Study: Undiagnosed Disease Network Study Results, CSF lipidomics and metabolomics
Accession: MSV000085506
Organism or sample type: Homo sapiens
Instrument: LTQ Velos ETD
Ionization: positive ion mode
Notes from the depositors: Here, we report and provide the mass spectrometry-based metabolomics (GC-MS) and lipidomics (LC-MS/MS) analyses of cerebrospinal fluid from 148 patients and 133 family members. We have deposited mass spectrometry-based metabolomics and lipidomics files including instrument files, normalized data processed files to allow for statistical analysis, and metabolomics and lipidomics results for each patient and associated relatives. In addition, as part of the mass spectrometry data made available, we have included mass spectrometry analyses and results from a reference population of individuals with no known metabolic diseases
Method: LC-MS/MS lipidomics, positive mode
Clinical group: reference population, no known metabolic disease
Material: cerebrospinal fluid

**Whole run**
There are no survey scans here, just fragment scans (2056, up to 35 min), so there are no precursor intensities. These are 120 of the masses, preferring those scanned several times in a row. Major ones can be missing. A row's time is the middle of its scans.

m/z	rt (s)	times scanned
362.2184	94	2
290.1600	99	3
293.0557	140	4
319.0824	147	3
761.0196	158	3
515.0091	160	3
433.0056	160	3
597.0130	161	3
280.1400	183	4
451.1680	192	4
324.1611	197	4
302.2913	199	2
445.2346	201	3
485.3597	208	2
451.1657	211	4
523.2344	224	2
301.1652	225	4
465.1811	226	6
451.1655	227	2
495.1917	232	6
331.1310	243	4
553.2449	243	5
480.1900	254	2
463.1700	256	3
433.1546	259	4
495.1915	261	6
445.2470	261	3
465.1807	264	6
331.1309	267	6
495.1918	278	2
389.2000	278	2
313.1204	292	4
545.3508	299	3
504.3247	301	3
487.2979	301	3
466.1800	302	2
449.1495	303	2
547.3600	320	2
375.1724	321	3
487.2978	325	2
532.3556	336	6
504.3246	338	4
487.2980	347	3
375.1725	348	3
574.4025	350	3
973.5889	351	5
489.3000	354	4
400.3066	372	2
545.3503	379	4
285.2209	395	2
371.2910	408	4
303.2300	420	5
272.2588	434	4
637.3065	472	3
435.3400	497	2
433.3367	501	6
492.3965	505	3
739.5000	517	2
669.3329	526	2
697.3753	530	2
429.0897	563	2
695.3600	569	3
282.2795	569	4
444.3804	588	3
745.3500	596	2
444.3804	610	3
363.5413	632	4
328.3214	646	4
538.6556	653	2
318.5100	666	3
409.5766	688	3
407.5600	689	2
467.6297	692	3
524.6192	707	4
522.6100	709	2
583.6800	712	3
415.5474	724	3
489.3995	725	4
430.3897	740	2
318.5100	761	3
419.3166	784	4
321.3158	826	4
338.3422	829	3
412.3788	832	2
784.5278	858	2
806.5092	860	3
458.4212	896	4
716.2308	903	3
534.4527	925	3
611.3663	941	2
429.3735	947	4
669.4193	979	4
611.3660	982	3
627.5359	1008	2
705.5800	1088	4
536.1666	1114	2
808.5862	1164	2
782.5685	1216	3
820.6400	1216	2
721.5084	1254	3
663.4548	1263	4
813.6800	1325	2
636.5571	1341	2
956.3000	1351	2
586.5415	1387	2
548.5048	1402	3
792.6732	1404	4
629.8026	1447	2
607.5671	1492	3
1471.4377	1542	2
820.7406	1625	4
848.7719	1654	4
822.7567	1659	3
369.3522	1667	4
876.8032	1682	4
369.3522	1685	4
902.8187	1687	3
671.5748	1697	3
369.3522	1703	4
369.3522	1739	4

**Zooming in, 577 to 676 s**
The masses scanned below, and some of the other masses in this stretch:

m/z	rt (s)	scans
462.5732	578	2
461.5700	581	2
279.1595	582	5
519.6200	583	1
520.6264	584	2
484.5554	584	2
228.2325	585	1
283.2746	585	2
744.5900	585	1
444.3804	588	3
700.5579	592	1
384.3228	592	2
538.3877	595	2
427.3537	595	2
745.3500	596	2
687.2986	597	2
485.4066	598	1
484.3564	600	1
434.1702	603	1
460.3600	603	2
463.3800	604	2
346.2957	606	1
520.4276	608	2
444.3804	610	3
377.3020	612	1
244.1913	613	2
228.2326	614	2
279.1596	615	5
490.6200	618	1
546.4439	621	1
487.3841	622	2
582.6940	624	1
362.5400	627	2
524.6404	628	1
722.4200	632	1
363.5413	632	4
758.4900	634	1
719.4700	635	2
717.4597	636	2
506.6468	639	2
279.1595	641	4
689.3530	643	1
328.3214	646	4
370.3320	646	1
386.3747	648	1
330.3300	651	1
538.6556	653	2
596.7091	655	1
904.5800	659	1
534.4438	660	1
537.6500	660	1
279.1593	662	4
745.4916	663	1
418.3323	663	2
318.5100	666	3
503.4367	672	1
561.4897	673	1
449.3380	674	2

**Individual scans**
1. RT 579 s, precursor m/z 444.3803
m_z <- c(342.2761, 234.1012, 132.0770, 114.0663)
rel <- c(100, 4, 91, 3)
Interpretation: Ion formula probably C24H50N3O4+. A better scan would help confirm this. Confidence 0.69.
Peak formulas, by exact mass:
342.2761 C18H36N3O3+
132.0770 C4H10N3O2+

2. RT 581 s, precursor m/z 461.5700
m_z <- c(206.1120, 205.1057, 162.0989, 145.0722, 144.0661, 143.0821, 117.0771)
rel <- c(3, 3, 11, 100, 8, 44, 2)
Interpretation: Low-mass fragments fit 144.0661 C6H10NO3+, 143.0821 C6H11N2O2+.

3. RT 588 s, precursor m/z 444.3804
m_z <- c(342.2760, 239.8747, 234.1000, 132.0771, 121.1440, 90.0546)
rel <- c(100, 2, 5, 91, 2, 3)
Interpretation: Ion formula probably C24H50N3O4+. A better scan would help confirm this. Confidence 0.69.
Peak formulas, by exact mass:
342.2760 C18H36N3O3+
132.0771 C4H10N3O2+

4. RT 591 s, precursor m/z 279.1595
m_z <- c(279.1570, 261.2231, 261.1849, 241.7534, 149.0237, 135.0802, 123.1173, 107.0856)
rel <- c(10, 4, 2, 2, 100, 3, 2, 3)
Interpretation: [M+H]+ of C16H22O4; a weak lead is Dibutyl phthalate, CCCCOC(=O)c1ccccc1C(=O)OCCCC or something close to it. Confidence 0.51. Likely class: Benzene and substituted derivatives.
Peak formulas, by exact mass:
279.1570 C16H23O4+ (precursor)
149.0237 C8H5O3+

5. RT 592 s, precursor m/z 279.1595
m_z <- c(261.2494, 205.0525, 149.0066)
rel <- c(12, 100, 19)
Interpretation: Ion formula C16H23O4+; adduct and structure open. A better scan would help confirm this. Much of the strong signal is not assigned to this ion.

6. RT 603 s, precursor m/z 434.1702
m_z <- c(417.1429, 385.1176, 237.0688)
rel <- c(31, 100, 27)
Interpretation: Candidate ion formulas, none certain: C23H27F2NO3P+, score 0.25; C24H27ClF2NO2+, score 0.22.

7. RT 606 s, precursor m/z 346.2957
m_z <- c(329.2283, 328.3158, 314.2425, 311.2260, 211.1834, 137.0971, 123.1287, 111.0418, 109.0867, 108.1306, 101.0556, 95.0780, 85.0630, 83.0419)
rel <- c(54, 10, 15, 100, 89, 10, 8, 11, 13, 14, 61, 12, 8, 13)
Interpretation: Ion formula probably C19H40NO4+. A better scan would help confirm this. Much of the strong signal is not assigned to this ion.

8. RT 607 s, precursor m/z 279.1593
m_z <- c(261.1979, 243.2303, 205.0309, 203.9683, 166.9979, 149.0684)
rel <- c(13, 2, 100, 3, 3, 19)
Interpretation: Ion formula C16H23O4+; adduct and structure open. A better scan would help confirm this. Much of the strong signal is not assigned to this ion.

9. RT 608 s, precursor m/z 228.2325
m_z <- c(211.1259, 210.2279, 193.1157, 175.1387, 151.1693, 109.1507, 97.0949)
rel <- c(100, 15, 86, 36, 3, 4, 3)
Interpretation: Ion formula probably C14H30NO+. A better scan would help confirm this. Much of the strong signal is not assigned to this ion.

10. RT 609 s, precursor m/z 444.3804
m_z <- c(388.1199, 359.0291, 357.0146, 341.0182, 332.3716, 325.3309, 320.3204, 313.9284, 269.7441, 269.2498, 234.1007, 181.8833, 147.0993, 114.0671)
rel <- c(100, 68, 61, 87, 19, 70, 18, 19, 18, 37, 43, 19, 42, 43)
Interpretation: Ion formula probably C24H50N3O4+. Another ion of the same compound would help confirm this.

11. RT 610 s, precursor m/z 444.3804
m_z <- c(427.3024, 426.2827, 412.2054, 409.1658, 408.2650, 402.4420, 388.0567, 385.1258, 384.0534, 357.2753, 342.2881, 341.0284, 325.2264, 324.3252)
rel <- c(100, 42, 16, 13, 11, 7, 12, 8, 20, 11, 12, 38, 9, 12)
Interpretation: Likely siloxane background ion. A better scan would help confirm this. Confidence 0.93.

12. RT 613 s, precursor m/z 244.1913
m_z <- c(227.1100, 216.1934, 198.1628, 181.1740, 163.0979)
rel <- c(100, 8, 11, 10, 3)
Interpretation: Ion formula probably C13H26NO3+. A better scan would help confirm this. Much of the strong signal is not assigned to this ion.

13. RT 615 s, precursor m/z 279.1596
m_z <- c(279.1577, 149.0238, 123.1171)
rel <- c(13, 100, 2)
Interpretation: Ion C16H23O4+, likely [M+H]+ of C16H22O4; structure open. Confidence 0.87.
Peak formulas, by exact mass:
279.1577 C16H23O4+ (precursor)
149.0238 C8H5O3+
Structure candidates for C16H22O4 [M+H]+, most likely first:
Dibutyl phthalate, CCCCOC(=O)c1ccccc1C(=O)OCCCC: 27%
Diisobutyl phthalate, CC(C)COC(=O)c1ccccc1C(=O)OCC(C)C: 6%
Octyl hydrogen phthalate, CCCCCCCCOC(=O)c1ccccc1C(=O)O: 5%
not listed: 62%

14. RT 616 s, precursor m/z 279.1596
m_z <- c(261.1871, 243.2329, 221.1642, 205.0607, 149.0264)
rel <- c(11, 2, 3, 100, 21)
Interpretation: Ion formula probably C16H23O4+. A better scan would help confirm this. Much of the strong signal is not assigned to this ion.

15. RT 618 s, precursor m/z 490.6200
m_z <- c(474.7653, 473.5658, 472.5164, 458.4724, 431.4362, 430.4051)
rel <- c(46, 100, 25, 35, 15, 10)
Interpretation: Likely inorganic or metal-containing ion. Confidence 0.65.

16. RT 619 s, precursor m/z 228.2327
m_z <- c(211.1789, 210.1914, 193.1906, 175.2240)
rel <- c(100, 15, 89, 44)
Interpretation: Ion formula probably C14H30NO+. A better scan would help confirm this. Much of the strong signal is not assigned to this ion.

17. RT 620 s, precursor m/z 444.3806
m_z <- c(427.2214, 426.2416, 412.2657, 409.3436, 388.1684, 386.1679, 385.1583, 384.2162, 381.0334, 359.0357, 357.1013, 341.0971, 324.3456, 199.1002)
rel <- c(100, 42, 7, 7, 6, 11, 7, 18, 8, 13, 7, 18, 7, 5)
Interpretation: Likely siloxane background ion. A better scan would help confirm this. Confidence 0.93.

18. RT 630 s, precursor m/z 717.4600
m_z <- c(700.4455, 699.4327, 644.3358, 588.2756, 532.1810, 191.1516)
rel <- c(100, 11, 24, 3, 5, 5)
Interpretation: Ion formula probably C42H61N4O6+. A better scan would help confirm this. Much of the strong signal is not assigned to this ion.

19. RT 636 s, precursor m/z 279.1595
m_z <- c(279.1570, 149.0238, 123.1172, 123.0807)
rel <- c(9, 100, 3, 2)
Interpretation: [M+H]+ of C16H22O4; a weak lead is Dibutyl phthalate, CCCCOC(=O)c1ccccc1C(=O)OCCCC or something close to it. Confidence 0.51.
Peak formulas, by exact mass:
279.1570 C16H23O4+ (precursor)
149.0238 C8H5O3+

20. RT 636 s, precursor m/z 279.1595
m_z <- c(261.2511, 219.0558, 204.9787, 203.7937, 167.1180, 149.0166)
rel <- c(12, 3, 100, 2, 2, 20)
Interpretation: Ion formula C16H23O4+; adduct and structure open. A better scan would help confirm this. Much of the strong signal is not assigned to this ion.

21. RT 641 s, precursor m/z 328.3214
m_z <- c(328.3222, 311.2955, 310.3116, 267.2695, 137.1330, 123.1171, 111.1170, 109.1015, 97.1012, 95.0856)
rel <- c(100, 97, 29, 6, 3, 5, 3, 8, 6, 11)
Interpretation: Likely NAE 18:0, CCCCCCCCCCCCCCCCCC(=O)NCCO or a close isomer (C20H41NO2, [M+H]+). Confidence 0.70. Likely class: Organonitrogen compounds.
Peak formulas, by exact mass:
328.3222 C20H42NO2+ (precursor)
311.2955 C20H39O2+ (NH3 lost)
310.3116 C20H40NO+ (H2O lost)
267.2695 C18H35O+ (C2H7NO lost)
123.1171 C9H15+
109.1015 C8H13+
97.1012 C7H13+
95.0856 C7H11+

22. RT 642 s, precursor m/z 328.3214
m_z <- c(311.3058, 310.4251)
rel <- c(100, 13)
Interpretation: Ion formula C20H42NO2+; adduct and structure open. A better scan would help confirm this. Much of the strong signal is not assigned to this ion.

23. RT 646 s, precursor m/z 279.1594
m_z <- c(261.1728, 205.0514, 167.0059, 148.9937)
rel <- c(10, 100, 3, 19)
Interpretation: Ion formula probably C16H23O4+. Much of the strong signal is not assigned to this ion.

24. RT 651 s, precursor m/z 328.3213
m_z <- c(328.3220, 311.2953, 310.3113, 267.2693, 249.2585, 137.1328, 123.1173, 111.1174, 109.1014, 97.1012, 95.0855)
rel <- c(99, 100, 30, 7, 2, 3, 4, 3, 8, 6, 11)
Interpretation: Likely NAE 18:0, CCCCCCCCCCCCCCCCCC(=O)NCCO or a close isomer (C20H41NO2, [M+H]+). Confidence 0.70.
Peak formulas, by exact mass:
328.3220 C20H42NO2+ (precursor)
311.2953 C20H39O2+ (NH3 lost)
310.3113 C20H40NO+ (H2O lost)
267.2693 C18H35O+ (C2H7NO lost)
123.1173 C9H15+
109.1014 C8H13+
97.1012 C7H13+
95.0855 C7H11+

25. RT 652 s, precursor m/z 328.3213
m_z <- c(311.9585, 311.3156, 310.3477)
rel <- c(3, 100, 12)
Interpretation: Ion formula C20H42NO2+; adduct and structure open.

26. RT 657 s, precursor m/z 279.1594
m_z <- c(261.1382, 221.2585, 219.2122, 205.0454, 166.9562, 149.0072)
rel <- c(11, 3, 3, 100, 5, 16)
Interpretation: Ion formula C16H23O4+; adduct and structure open. A better scan would help confirm this. Much of the strong signal is not assigned to this ion.

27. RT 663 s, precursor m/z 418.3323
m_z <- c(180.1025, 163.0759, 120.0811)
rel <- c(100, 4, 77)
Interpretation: Ion C26H44NO3+, likely [M+H]+ of C26H43NO3; structure open. Confidence 0.98. Likely class: Carboxylic acids and derivatives.
Peak formulas, by exact mass:
180.1025 C10H14NO2+
120.0811 C8H10N+
Structure candidates for C26H43NO3 [M+H]+, most likely first:
methyl (2S)-2-(hexadecanoylamino)-3-phenylpropanoate, CCCCCCCCCCCCCCCC(=O)NC(Cc1ccccc1)C(=O)OC (in silico): 24%
not listed: 76%

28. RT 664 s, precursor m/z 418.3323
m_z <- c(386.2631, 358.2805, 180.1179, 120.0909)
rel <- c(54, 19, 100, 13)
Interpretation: Ion formula C26H44NO3+; adduct and structure open. A better scan would help confirm this. Much of the strong signal is not assigned to this ion.

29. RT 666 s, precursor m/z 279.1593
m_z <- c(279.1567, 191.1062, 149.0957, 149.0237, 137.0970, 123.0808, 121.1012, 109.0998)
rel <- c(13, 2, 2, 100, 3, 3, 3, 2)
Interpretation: [M+H]+ of C16H22O4; a weak lead is Dibutyl phthalate, CCCCOC(=O)c1ccccc1C(=O)OCCCC or something close to it. Confidence 0.51.
Peak formulas, by exact mass:
279.1567 C16H23O4+ (precursor)
149.0237 C8H5O3+

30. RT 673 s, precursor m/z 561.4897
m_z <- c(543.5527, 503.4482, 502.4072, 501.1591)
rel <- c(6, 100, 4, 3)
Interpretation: Candidate ion formulas, none certain: C36H65O4+, score 0.39.

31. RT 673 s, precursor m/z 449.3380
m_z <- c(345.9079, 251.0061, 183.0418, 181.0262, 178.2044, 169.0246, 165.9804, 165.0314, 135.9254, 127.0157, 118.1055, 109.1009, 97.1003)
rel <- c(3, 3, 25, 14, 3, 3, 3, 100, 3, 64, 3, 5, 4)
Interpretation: Ion formula probably C26H45N2O4+. A better scan would help confirm this. Much of the strong signal is not assigned to this ion.

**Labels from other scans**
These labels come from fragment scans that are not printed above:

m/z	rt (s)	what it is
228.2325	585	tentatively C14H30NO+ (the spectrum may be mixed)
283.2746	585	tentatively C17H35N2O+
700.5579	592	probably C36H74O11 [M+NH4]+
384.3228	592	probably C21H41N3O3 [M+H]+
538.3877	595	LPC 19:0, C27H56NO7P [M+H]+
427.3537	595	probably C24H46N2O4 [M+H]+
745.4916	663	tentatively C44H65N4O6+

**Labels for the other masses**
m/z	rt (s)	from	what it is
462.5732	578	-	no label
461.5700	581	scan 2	no label
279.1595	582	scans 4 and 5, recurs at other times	tentatively Dibutyl phthalate or an isomer, C16H22O4 [M+H]+, usually a lab contaminant (perhaps background, or a peak's tail)
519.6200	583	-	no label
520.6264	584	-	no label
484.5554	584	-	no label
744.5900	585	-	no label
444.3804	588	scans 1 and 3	tentatively C24H50N3O4+
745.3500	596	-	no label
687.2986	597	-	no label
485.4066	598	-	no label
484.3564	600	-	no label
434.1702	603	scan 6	no label
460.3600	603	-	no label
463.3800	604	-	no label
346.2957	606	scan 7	tentatively C19H40NO4+ (the spectrum may be mixed)
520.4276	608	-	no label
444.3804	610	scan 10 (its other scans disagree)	tentatively C24H50N3O4+
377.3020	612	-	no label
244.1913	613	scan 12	tentatively C13H26NO3+ (the spectrum may be mixed)
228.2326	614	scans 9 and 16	tentatively C14H30NO+ (the spectrum may be mixed)
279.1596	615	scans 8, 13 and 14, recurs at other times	probably C16H22O4 [M+H]+ (perhaps background, or a peak's tail)
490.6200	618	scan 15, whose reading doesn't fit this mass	no label
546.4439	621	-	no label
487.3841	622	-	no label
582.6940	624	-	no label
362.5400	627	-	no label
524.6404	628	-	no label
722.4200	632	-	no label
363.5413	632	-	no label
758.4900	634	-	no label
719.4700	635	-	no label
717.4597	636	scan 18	tentatively C42H61N4O6+ (the spectrum may be mixed)
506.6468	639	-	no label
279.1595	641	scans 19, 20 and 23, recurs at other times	tentatively Dibutyl phthalate or an isomer, C16H22O4 [M+H]+, usually a lab contaminant (perhaps background, or a peak's tail)
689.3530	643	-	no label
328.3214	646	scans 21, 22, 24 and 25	likely NAE 18:0 or an isomer, C20H41NO2 [M+H]+
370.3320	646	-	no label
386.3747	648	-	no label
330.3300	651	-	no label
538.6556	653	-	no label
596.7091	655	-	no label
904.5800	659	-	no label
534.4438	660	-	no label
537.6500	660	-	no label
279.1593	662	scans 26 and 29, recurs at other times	tentatively Dibutyl phthalate or an isomer, C16H22O4 [M+H]+, usually a lab contaminant (perhaps background, or a peak's tail)
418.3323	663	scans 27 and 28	probably C26H43NO3 [M+H]+
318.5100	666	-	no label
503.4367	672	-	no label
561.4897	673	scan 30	no label
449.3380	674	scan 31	tentatively C26H45N2O4+ (the spectrum may be mixed)